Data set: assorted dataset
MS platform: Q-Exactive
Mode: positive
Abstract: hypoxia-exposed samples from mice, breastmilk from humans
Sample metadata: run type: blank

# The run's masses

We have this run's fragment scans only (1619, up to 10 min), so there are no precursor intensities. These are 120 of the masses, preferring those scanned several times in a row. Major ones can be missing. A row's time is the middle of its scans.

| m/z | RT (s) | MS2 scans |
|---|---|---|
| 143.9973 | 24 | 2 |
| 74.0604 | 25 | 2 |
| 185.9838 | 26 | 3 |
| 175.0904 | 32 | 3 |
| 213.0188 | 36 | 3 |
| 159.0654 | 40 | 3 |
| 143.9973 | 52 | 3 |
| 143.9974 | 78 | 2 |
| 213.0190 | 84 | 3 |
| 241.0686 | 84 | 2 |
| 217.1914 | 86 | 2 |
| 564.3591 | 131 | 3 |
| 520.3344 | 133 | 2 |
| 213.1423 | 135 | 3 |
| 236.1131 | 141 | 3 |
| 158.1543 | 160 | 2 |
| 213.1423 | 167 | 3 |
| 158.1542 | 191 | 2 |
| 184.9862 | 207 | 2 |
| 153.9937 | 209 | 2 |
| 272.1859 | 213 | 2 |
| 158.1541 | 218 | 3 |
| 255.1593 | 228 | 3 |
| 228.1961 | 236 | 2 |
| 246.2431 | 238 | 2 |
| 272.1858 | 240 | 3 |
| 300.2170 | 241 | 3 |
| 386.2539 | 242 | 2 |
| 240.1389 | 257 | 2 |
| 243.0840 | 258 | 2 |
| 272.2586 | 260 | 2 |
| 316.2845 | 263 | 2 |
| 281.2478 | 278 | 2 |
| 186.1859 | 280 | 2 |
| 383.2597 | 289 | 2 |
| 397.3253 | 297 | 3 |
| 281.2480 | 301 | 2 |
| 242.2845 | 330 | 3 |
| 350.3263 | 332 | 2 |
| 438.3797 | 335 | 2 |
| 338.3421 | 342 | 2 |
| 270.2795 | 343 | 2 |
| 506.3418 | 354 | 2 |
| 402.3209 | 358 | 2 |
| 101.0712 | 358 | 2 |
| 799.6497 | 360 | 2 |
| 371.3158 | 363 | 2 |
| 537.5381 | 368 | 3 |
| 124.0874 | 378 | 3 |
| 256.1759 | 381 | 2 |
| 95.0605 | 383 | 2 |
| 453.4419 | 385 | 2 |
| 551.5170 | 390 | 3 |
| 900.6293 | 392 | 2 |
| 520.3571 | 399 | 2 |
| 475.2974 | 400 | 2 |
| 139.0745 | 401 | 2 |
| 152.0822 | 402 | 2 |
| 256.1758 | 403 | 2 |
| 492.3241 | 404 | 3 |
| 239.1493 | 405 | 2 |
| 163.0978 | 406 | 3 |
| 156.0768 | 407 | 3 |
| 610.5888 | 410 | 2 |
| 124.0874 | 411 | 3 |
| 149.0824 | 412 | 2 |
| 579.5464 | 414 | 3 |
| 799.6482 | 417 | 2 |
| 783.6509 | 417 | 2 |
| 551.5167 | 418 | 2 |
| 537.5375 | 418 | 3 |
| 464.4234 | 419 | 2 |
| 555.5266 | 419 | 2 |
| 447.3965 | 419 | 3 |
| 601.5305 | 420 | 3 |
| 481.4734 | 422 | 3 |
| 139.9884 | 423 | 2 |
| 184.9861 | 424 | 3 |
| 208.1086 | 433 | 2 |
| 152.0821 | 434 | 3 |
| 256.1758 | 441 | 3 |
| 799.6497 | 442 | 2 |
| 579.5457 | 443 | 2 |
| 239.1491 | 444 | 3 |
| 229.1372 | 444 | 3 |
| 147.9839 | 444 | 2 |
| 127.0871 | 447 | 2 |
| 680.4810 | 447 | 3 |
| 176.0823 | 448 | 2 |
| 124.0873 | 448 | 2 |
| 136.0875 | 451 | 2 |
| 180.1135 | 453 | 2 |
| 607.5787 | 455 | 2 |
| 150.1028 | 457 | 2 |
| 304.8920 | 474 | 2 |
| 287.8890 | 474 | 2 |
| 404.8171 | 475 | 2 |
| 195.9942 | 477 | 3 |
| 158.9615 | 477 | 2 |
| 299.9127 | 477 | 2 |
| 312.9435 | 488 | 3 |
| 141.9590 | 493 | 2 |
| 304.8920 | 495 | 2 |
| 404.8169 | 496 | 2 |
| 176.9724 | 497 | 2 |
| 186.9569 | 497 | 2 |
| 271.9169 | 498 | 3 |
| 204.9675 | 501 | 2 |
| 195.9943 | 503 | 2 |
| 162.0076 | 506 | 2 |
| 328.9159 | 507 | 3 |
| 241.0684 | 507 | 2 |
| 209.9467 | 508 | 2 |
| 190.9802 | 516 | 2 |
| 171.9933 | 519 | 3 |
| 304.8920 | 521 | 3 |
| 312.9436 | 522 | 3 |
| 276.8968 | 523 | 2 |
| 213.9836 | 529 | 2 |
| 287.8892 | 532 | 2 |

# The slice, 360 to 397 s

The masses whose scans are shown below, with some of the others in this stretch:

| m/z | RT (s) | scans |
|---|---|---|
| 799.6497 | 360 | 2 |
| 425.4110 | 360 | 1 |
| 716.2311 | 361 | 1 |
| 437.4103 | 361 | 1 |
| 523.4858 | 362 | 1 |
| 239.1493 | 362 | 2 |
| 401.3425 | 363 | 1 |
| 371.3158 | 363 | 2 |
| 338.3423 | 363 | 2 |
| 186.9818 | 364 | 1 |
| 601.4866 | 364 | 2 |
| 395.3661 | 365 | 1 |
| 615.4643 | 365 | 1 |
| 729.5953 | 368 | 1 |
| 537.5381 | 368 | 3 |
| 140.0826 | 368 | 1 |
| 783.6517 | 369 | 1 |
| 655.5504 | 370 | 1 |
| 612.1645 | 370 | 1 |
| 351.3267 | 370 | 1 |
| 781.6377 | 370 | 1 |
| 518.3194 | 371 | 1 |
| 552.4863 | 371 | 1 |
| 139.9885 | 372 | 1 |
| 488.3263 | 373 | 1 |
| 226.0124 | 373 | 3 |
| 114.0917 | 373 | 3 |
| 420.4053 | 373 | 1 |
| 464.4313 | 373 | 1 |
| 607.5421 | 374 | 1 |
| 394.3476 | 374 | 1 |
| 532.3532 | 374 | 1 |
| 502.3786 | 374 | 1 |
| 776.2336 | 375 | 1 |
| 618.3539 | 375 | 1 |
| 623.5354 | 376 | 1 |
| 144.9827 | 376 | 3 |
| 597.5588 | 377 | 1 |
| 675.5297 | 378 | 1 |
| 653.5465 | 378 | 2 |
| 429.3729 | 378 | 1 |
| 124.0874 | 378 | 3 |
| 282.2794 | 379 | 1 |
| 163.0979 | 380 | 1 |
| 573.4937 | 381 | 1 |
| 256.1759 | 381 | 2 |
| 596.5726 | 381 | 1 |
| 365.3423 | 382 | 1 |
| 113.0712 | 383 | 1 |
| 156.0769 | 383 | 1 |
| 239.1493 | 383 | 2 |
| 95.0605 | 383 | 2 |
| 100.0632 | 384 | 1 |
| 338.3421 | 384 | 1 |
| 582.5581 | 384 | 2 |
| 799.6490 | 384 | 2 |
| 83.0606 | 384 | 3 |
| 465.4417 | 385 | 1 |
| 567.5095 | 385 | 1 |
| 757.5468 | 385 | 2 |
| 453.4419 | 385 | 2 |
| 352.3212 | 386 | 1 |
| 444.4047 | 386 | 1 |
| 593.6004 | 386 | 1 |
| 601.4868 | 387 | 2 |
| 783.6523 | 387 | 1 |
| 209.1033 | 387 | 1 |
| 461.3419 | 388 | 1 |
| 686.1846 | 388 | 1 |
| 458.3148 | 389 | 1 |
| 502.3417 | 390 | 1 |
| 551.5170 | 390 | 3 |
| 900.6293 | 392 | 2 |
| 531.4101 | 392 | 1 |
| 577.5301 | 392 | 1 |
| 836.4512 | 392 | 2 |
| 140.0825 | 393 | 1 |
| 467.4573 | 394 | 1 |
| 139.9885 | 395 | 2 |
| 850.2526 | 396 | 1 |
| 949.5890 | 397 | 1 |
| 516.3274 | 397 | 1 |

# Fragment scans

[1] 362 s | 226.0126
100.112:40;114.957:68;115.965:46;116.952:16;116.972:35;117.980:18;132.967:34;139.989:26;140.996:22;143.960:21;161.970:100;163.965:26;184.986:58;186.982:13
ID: Reads as inorganic or metal-containing ion.

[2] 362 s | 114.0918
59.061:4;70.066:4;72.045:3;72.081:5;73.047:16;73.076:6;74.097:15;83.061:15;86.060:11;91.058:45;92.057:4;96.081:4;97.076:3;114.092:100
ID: Ion formula probably C6H12NO+.

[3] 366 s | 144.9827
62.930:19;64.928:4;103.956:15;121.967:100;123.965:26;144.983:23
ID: Reads as inorganic or metal-containing ion.

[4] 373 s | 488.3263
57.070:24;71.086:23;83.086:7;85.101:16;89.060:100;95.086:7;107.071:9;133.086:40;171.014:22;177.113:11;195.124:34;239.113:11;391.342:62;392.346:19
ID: [M+NH4]+ of C22H46O8S; probably CCCCCCCCCCCCCCOCCOCCOCCOCCOS(=O)(=O)O or a near isomer. Likely class: Organic sulfuric acids and derivatives.
Peak assignments:
  57.070 C4H9+
  71.086 C5H11+
  83.086 C6H11+
  85.101 C6H13+
  89.060 C4H9O2+
  95.086 C7H11+
  107.071 C4H11O3+
  133.086 C6H13O3+
  177.113 C8H17O4+
  195.124 C8H19O5+
  239.113 C9H19O7+
  391.342 C22H47O5+ (H3NO3S lost)

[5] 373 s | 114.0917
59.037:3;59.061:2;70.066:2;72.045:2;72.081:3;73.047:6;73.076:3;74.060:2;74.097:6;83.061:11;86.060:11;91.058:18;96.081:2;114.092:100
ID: Likely formula C6H11NO ([M+H]+, ion C6H12NO+).

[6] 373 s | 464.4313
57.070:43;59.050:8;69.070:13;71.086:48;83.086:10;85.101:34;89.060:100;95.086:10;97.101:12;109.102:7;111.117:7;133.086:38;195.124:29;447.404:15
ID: [M+NH4]+ of C26H54O5; a weak lead is 2-[2-[2-(2-octadecoxyethoxy)ethoxy]ethoxy]ethanol, CCCCCCCCCCCCCCCCCCOCCOCCOCCOCCO or something close to it. Likely class: Organooxygen compounds.
Structure candidates for C26H54O5 [M+NH4]+, most likely first:
  2-[2-[2-(2-octadecoxyethoxy)ethoxy]ethoxy]ethanol, CCCCCCCCCCCCCCCCCCOCCOCCOCCOCCO (0.42)
  not listed (0.58)
Peak assignments:
  57.070 C4H9+
  59.050 C3H7O+
  69.070 C5H9+
  71.086 C5H11+
  83.086 C6H11+
  85.101 C6H13+
  95.086 C7H11+
  97.101 C7H13+
  109.102 C8H13+
  111.117 C8H15+
  195.124 C8H19O5+
  447.404 C26H55O5+ (NH3 lost)

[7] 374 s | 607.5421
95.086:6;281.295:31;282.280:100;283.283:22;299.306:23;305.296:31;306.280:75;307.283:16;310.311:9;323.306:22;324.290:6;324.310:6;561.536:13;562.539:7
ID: Ion formula probably C37H71N2O4+.
Peak assignments:
  95.086 C7H11+
  281.295 C18H37N2+
  282.280 C18H36NO+
  299.306 C18H39N2O+
  305.296 C20H37N2+
  306.280 C20H36NO+
  310.311 C20H40NO+
  323.306 C20H39N2O+
  324.290 C20H38NO2+
  561.536 C36H69N2O2+ (CH2O2 lost)

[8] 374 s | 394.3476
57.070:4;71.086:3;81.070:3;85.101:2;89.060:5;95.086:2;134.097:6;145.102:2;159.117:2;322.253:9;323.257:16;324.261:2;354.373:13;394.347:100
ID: Ion formula probably C28H44N+.

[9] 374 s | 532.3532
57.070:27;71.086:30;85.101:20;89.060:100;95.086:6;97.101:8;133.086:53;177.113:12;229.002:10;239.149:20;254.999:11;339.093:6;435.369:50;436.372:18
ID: [M+NH4]+ of C24H50O9S; a weak lead is CCCCCCCCCCCCCCOCCOCCOCCOCCOCCOS(=O)(=O)O or something close to it. Likely class: Organic sulfuric acids and derivatives.
Peak assignments:
  57.070 C4H9+
  71.086 C5H11+
  85.101 C6H13+
  89.060 C4H9O2+
  95.086 C7H11+
  97.101 C7H13+
  133.086 C6H13O3+
  177.113 C8H17O4+
  229.002 C5H9O8S+
  239.149 C10H23O6+
  435.369 C24H51O6+ (H3NO3S lost)

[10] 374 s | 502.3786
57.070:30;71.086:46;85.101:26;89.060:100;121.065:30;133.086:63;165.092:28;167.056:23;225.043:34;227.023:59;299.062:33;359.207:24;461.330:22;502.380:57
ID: Small ions: 133.086 C6H13O3+, 121.065 C8H9O+, 89.060 C4H9O2+, 85.101 C6H13+, 71.086 C5H11+, 57.070 C4H9+. Often a marker: 133.086 (polyethylene glycol unit), 89.060 (polyethylene glycol unit); isomers are possible. Formula: undetermined. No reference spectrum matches.

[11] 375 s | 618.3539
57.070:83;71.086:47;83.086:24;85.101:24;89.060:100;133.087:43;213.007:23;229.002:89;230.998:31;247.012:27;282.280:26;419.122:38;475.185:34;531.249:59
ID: Small ions: 133.087 C6H13O3+, 89.060 C4H9O2+, 85.101 C6H13+, 83.086 C6H11+, 71.086 C5H11+, 57.070 C4H9+. Often a marker: 133.087 (polyethylene glycol unit), 89.060 (polyethylene glycol unit); isomers are possible. Formula: undetermined. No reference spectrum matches.

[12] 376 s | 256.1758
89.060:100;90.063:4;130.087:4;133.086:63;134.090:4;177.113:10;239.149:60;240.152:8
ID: C10H22O6, seen as [M+NH4]+; assigned to pentaethylene glycol, OCCOCCOCCOCCOCCO. Likely class: Organooxygen compounds.
Structure candidates for C10H22O6 [M+NH4]+, most likely first:
  pentaethylene glycol, OCCOCCOCCOCCOCCO (0.91)
  not listed (0.09)
Peak assignments:
  89.060 C4H9O2+ from *CCOCCO
  133.086 C6H13O3+ from *CCOCCOCCO
  177.113 C8H17O4+ from *CCOCCOCCOCCO
  239.149 C10H23O6+ (NH3 lost)

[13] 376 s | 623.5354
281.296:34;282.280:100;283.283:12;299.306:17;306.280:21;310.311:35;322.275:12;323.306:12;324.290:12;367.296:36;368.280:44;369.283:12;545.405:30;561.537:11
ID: Candidate ion formulas, none certain: C37H71N2O5+ 0.55. If right, neutral C37H70N2O5, [M+H]+. Assuming C37H71N2O5+: assigned product ions: 561.537 C36H69N2O2+, 368.280 C21H38NO4+, 367.296 C21H39N2O3+, 324.290 C20H38NO2+, 323.306 C20H39N2O+, 322.275 C20H36NO2+, 310.311 C20H40NO+, 306.280 C20H36NO+, 299.306 C18H39N2O+, 282.280 C18H36NO+, 281.296 C18H37N2+. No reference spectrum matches.

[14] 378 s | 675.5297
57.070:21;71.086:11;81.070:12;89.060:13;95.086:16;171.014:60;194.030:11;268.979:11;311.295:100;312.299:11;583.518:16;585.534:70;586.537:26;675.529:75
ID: Ion formula probably C38H72N2NaO6+. This ion alone may not settle the call.
Peak assignments:
  57.070 C4H9+
  71.086 C5H11+
  81.070 C6H9+
  95.086 C7H11+
  194.030 C6H7N2NaO4+•
  311.295 C20H39O2+
  675.529 C38H72N2NaO6+ (precursor)

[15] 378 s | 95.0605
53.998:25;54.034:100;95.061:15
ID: Composition C5H7N2+; not identified further.
Peak assignments:
  54.034 C3H4N+ (C2H3N lost)
  95.061 C5H7N2+ (precursor)

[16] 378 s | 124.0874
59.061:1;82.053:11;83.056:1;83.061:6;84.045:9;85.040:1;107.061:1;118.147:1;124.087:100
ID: Composition C6H10N3+; not identified further.
Peak assignments:
  59.061 C2H7N2+ (C4H3N lost)
  83.061 C4H7N2+ (C2H3N lost)
  107.061 C6H7N2+ (NH3 lost)
  124.087 C6H10N3+ (precursor)

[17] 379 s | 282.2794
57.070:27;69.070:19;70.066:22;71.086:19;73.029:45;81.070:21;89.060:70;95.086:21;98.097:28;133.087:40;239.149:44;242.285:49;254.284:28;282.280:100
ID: Ion formula probably C18H36NO+. May be an in-source fragment.
Peak assignments:
  57.070 C4H9+
  69.070 C5H9+
  70.066 C4H8N+
  71.086 C5H11+
  81.070 C6H9+
  95.086 C7H11+
  98.097 C6H12N+
  254.284 C17H36N+ (CO lost)
  282.280 C18H36NO+ (precursor)

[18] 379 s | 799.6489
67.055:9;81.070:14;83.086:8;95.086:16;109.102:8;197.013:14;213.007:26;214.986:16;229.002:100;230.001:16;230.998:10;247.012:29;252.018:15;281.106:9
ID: Small ions: 109.102 C8H13+, 95.086 C7H11+, 83.086 C6H11+, 81.070 C6H9+, 67.055 C5H7+. Formula: undetermined. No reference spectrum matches.

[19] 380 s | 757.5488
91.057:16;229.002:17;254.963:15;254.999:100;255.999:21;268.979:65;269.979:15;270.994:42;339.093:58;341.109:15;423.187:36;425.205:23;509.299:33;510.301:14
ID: Formula: undetermined. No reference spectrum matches.

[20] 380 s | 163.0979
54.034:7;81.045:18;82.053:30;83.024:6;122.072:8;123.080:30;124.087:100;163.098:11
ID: Composition C8H11N4+; not identified further.
Peak assignments:
  54.034 C3H4N+
  81.045 C4H5N2+ (C4H6N2 lost)
  122.072 C6H8N3+ (C2H3N lost)
  123.080 C6H9N3+•
  124.087 C6H10N3+ (C2HN lost)
  163.098 C8H11N4+ (precursor)

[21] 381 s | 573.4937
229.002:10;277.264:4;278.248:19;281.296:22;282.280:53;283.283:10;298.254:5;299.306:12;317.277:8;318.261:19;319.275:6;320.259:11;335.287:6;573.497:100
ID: Formula: undetermined. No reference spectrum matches.

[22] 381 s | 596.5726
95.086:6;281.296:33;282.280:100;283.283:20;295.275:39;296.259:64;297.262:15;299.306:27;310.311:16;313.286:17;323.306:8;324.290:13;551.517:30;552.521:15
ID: Mass differences fit C2H7N to 551.517. Candidate ion formulas, none certain: C36H74N3O3+ 0.54. If right, neutral C36H73N3O3, [M+H]+. Assuming C36H74N3O3+: peaks explained: 551.517 C34H67N2O3+, 324.290 C20H38NO2+, 323.306 C20H39N2O+, 313.286 C18H37N2O2+, 310.311 C20H40NO+, 299.306 C18H39N2O+, 296.259 C18H34NO2+, 295.275 C18H35N2O+, 282.280 C18H36NO+, 281.296 C18H37N2+, 95.086 C7H11+. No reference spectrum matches.

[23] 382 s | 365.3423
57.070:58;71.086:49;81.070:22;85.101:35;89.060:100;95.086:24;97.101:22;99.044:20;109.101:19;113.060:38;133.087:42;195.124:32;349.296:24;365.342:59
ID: Ion formula probably C24H45O2+.
Peak assignments:
  57.070 C4H9+
  71.086 C5H11+
  81.070 C6H9+
  85.101 C6H13+
  95.086 C7H11+
  97.101 C7H13+
  99.044 C5H7O2+
  109.101 C8H13+
  113.060 C6H9O2+
  365.342 C24H45O2+ (precursor)

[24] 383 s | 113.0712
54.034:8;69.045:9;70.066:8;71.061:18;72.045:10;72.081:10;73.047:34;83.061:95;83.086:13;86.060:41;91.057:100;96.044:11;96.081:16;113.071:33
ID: Likely formula C5H8N2O ([M+H]+, ion C5H9N2O+).
Peak assignments:
  54.034 C3H4N+ (C2H5NO lost)
  69.045 C3H5N2+ (C2H4O lost)
  70.066 C4H8N+ (HNCO lost)
  71.061 C3H7N2+ (C2H2O lost)
  72.045 C3H6NO+ (C2H3N lost)
  83.061 C4H7N2+ (CH2O lost)
  86.060 C4H8NO+ (HCN lost)
  96.044 C5H6NO+ (NH3 lost)
  113.071 C5H9N2O+ (precursor)

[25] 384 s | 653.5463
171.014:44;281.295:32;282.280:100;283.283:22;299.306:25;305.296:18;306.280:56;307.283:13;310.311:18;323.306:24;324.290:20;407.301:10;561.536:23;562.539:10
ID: Ion formula probably C38H73N2O6+.
Peak assignments:
  281.295 C18H37N2+
  282.280 C18H36NO+
  299.306 C18H39N2O+
  305.296 C20H37N2+
  306.280 C20H36NO+
  310.311 C20H40NO+
  323.306 C20H39N2O+
  324.290 C20H38NO2+
  561.536 C36H69N2O2+ (C2H4O4 lost)

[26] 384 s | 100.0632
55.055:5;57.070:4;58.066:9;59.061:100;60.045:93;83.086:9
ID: Small ions: 60.045 C2H6NO+, 59.061 C2H7N2+, 58.066 C3H8N+, 55.055 C4H7+. Formula: undetermined. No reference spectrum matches.

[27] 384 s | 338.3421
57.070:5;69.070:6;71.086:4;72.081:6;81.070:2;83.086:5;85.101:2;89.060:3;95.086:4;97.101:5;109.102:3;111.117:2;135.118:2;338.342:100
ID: Tentative: FA 22:1 amide (C22H43NO, [M+H]+). Double-bond position and branching are not determined. (fatty acid amide).
Peak assignments:
  57.070 C4H9+
  69.070 C5H9+
  71.086 C5H11+
  81.070 C6H9+
  83.086 C6H11+
  85.101 C6H13+
  95.086 C7H11+
  97.101 C7H13+
  109.102 C8H13+
  111.117 C8H15+
  135.118 C10H15+
  338.342 C22H44NO+ (precursor)

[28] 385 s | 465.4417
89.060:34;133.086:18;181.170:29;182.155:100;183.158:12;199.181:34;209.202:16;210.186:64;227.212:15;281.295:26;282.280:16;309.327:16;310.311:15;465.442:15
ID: Small ions: 133.086 C6H13O3+, 89.060 C4H9O2+. Often a marker: 133.086 (polyethylene glycol unit), 89.060 (polyethylene glycol unit); isomers are possible. Formula: undetermined. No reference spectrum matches.

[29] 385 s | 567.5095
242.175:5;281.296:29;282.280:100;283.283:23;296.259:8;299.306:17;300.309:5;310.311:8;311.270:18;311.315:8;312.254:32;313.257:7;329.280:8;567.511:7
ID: Ion formula probably C34H67N2O4+.
Peak assignments:
  242.175 C13H24NO3+
  281.296 C18H37N2+
  282.280 C18H36NO+
  296.259 C18H34NO2+
  299.306 C18H39N2O+
  310.311 C20H40NO+
  311.270 C18H35N2O2+
  312.254 C18H34NO3+
  329.280 C18H37N2O3+
  567.511 C34H67N2O4+ (precursor)

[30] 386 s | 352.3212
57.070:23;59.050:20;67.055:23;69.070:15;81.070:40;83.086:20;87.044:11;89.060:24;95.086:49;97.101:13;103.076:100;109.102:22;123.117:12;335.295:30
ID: Composition C22H42NO2+; not identified further.
Peak assignments:
  57.070 C4H9+
  59.050 C3H7O+
  67.055 C5H7+
  69.070 C5H9+
  81.070 C6H9+
  83.086 C6H11+
  87.044 C4H7O2+
  95.086 C7H11+
  97.101 C7H13+
  103.076 C5H11O2+
  109.102 C8H13+
  123.117 C9H15+
  335.295 C22H39O2+ (NH3 lost)

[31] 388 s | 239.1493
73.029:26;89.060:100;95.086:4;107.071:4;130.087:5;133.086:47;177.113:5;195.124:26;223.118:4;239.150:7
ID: This mass peaks at the same time as that of scan 12, and together they fit one molecule, C10H22O6, as [M+NH4]+ there and [M+H]+ here. Likely pentaethylene glycol, OCCOCCOCCOCCOCCO (C10H22O6, [M+H]+).
Structure candidates for C10H22O6 [M+H]+, most likely first:
  pentaethylene glycol, OCCOCCOCCOCCOCCO (0.87)
  not listed (0.13)
Peak assignments:
  73.029 C3H5O2+
  89.060 C4H9O2+ from *CCOCCO
  95.086 C7H11+
  107.071 C4H11O3+ from *OCCOCCO
  133.086 C6H13O3+ from *CCOCCOCCO
  177.113 C8H17O4+ from *CCOCCOCCOCCO
  195.124 C8H19O5+ (C2H4O lost)
  223.118 C9H19O6+ (CH4 lost)
  239.150 C10H23O6+ (precursor)

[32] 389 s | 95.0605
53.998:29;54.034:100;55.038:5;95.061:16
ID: Elutes with scan 24, and the two masses fit one molecule, C5H8N2O, as [M+H]+ there and [M+H-H2O]+ here. So this ion is probably C5H7N2+.
Peak assignments:
  54.034 C3H4N+ (C2H3N lost)
  95.061 C5H7N2+ (precursor)

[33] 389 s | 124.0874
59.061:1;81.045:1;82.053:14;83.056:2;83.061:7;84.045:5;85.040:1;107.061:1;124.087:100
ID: Composition C6H10N3+; not identified further.
Peak assignments:
  59.061 C2H7N2+ (C4H3N lost)
  81.045 C4H5N2+ (C2H5N lost)
  83.061 C4H7N2+ (C2H3N lost)
  107.061 C6H7N2+ (NH3 lost)
  124.087 C6H10N3+ (precursor)

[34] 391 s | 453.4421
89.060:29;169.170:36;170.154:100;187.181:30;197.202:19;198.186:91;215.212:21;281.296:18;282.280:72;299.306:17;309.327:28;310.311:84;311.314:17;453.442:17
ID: Likely formula C28H56N2O2 ([M+H]+, ion C28H57N2O2+).
Structure candidates for C28H56N2O2 [M+H]+, most likely first:
  N-[2-(octanoylamino)ethyl]octadecanamide, CCCCCCCCCCCCCCCCCC(=O)NCCNC(=O)CCCCCCC (0.48)
  CCCCCCCCCCCCCCCC(=O)NCCNC(=O)CCCCCCCCC (in silico) (0.03)
  not listed (0.49)
Peak assignments:
  169.170 C10H21N2+
  170.154 C10H20NO+
  187.181 C10H23N2O+
  197.202 C12H25N2+
  198.186 C12H24NO+
  215.212 C12H27N2O+
  281.296 C18H37N2+
  282.280 C18H36NO+
  299.306 C18H39N2O+
  309.327 C20H41N2+
  310.311 C20H40NO+
  453.442 C28H57N2O2+ (precursor)

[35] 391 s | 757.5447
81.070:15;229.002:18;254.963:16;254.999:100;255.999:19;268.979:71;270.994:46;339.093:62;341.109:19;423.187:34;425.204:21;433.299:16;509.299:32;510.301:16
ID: Small ions: 81.070 C6H9+. Formula: undetermined. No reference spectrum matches.

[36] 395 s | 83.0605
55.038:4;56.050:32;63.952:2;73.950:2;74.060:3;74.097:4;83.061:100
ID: Likely formula C4H6N2 ([M+H]+, ion C4H7N2+).
Structure candidates for C4H6N2 [M+H]+, most likely first:
  Fomepizole, Cc1cn[nH]c1 (0.55)
  4-methylimidazole, Cc1cnc[nH]1 (0.09)
  not listed (0.36)
Peak assignments:
  56.050 C3H6N+ (HCN lost)
  83.061 C4H7N2+ (precursor)

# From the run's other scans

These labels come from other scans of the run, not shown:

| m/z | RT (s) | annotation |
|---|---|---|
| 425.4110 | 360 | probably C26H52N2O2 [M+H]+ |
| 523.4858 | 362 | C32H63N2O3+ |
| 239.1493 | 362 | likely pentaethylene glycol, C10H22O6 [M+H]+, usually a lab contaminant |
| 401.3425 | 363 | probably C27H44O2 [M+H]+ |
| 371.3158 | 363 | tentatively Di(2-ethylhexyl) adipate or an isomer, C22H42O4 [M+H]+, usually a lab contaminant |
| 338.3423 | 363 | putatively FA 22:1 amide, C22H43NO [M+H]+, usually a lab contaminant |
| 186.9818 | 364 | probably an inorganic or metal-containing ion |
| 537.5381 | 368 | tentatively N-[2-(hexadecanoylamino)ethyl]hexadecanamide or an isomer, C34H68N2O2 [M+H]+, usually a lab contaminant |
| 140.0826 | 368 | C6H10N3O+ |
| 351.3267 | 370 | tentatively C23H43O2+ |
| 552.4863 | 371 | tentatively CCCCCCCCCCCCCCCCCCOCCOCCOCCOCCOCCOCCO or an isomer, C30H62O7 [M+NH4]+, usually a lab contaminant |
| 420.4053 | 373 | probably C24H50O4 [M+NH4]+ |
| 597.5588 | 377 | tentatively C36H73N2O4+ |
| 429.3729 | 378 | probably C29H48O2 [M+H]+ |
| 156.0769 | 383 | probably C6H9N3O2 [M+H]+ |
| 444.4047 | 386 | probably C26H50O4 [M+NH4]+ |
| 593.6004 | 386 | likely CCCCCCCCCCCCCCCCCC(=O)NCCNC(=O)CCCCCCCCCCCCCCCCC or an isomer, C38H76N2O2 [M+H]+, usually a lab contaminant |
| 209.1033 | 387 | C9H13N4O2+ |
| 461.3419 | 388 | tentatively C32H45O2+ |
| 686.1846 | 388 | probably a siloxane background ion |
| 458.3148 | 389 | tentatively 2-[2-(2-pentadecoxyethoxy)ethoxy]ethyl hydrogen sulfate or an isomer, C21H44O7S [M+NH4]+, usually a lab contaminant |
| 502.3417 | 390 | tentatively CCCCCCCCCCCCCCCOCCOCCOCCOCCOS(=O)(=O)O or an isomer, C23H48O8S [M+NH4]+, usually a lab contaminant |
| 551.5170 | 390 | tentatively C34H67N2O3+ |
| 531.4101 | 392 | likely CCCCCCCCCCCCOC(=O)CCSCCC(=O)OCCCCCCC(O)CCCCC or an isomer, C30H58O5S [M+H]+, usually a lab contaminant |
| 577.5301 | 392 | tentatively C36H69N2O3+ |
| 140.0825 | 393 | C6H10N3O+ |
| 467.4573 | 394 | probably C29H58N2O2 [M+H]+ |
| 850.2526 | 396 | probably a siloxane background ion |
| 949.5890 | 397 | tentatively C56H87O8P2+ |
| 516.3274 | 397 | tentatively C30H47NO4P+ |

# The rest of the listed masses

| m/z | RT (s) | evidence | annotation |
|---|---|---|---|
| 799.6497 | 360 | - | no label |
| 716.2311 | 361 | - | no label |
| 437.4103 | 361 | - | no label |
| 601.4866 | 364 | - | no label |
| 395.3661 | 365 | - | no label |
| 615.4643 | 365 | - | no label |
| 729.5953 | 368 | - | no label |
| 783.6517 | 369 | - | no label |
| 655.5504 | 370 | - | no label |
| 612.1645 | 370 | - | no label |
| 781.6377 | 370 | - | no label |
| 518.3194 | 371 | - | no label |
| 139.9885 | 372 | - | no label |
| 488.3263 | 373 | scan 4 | likely CCCCCCCCCCCCCCOCCOCCOCCOCCOS(=O)(=O)O or an isomer, C22H46O8S [M+NH4]+, usually a lab contaminant |
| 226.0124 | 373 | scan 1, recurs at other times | probably an inorganic or metal-containing ion (perhaps background, or a peak's tail) |
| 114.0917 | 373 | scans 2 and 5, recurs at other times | probably C6H11NO [M+H]+ (perhaps background, or a peak's tail) |
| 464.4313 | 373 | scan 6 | tentatively 2-[2-[2-(2-octadecoxyethoxy)ethoxy]ethoxy]ethanol or an isomer, C26H54O5 [M+NH4]+, usually a lab contaminant |
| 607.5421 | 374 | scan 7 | tentatively C37H71N2O4+ |
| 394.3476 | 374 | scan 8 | tentatively C28H44N+ |
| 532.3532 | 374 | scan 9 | tentatively CCCCCCCCCCCCCCOCCOCCOCCOCCOCCOS(=O)(=O)O or an isomer, C24H50O9S [M+NH4]+, usually a lab contaminant |
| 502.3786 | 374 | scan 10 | no label |
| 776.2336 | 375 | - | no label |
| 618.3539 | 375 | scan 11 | no label |
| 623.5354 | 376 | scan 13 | no label |
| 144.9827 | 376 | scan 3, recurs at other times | probably an inorganic or metal-containing ion (perhaps background, or a peak's tail) |
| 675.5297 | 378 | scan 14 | tentatively C38H72N2NaO6+ |
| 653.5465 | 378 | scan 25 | tentatively C38H73N2O6+ |
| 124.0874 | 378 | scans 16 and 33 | C6H10N3+ |
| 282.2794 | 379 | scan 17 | tentatively C18H36NO+ |
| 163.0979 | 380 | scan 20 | C8H11N4+ |
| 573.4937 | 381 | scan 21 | no label |
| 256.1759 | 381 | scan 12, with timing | probably [M+NH4]+ of the molecule that gives 239.1493 (likely pentaethylene glycol), usually a lab contaminant |
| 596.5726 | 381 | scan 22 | no label |
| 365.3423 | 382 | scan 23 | tentatively C24H45O2+ |
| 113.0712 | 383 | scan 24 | probably C5H8N2O [M+H]+ |
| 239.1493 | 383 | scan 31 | likely pentaethylene glycol, C10H22O6 [M+H]+, usually a lab contaminant |
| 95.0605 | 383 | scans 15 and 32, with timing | probably [M+H-H2O]+ of the molecule that gives 113.0712 (C5H8N2O) |
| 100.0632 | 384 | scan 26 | no label |
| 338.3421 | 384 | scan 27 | tentatively FA 22:1 amide or an isomer, C22H43NO [M+H]+, usually a lab contaminant |
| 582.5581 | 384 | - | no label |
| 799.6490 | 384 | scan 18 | no label |
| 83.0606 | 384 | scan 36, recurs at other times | probably C4H6N2 [M+H]+ (perhaps background, or a peak's tail) |
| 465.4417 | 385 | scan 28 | no label |
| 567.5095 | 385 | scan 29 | tentatively C34H67N2O4+ |
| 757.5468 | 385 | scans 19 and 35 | no label |
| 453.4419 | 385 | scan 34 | probably C28H56N2O2 [M+H]+ |
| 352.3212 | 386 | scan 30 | C22H42NO2+ |
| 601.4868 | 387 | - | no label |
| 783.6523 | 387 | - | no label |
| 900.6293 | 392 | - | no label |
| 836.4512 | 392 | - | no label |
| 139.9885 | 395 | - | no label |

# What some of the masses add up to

- At 383 s, 2 masses probably come from one molecule, C5H8N2O: 113.0712 [M+H]+ and 95.0605 [M+H-H2O]+.
- At 383 s, 2 masses probably come from one molecule, likely pentaethylene glycol (C10H22O6), usually a lab contaminant: 239.1493 [M+H]+ and 256.1759 [M+NH4]+.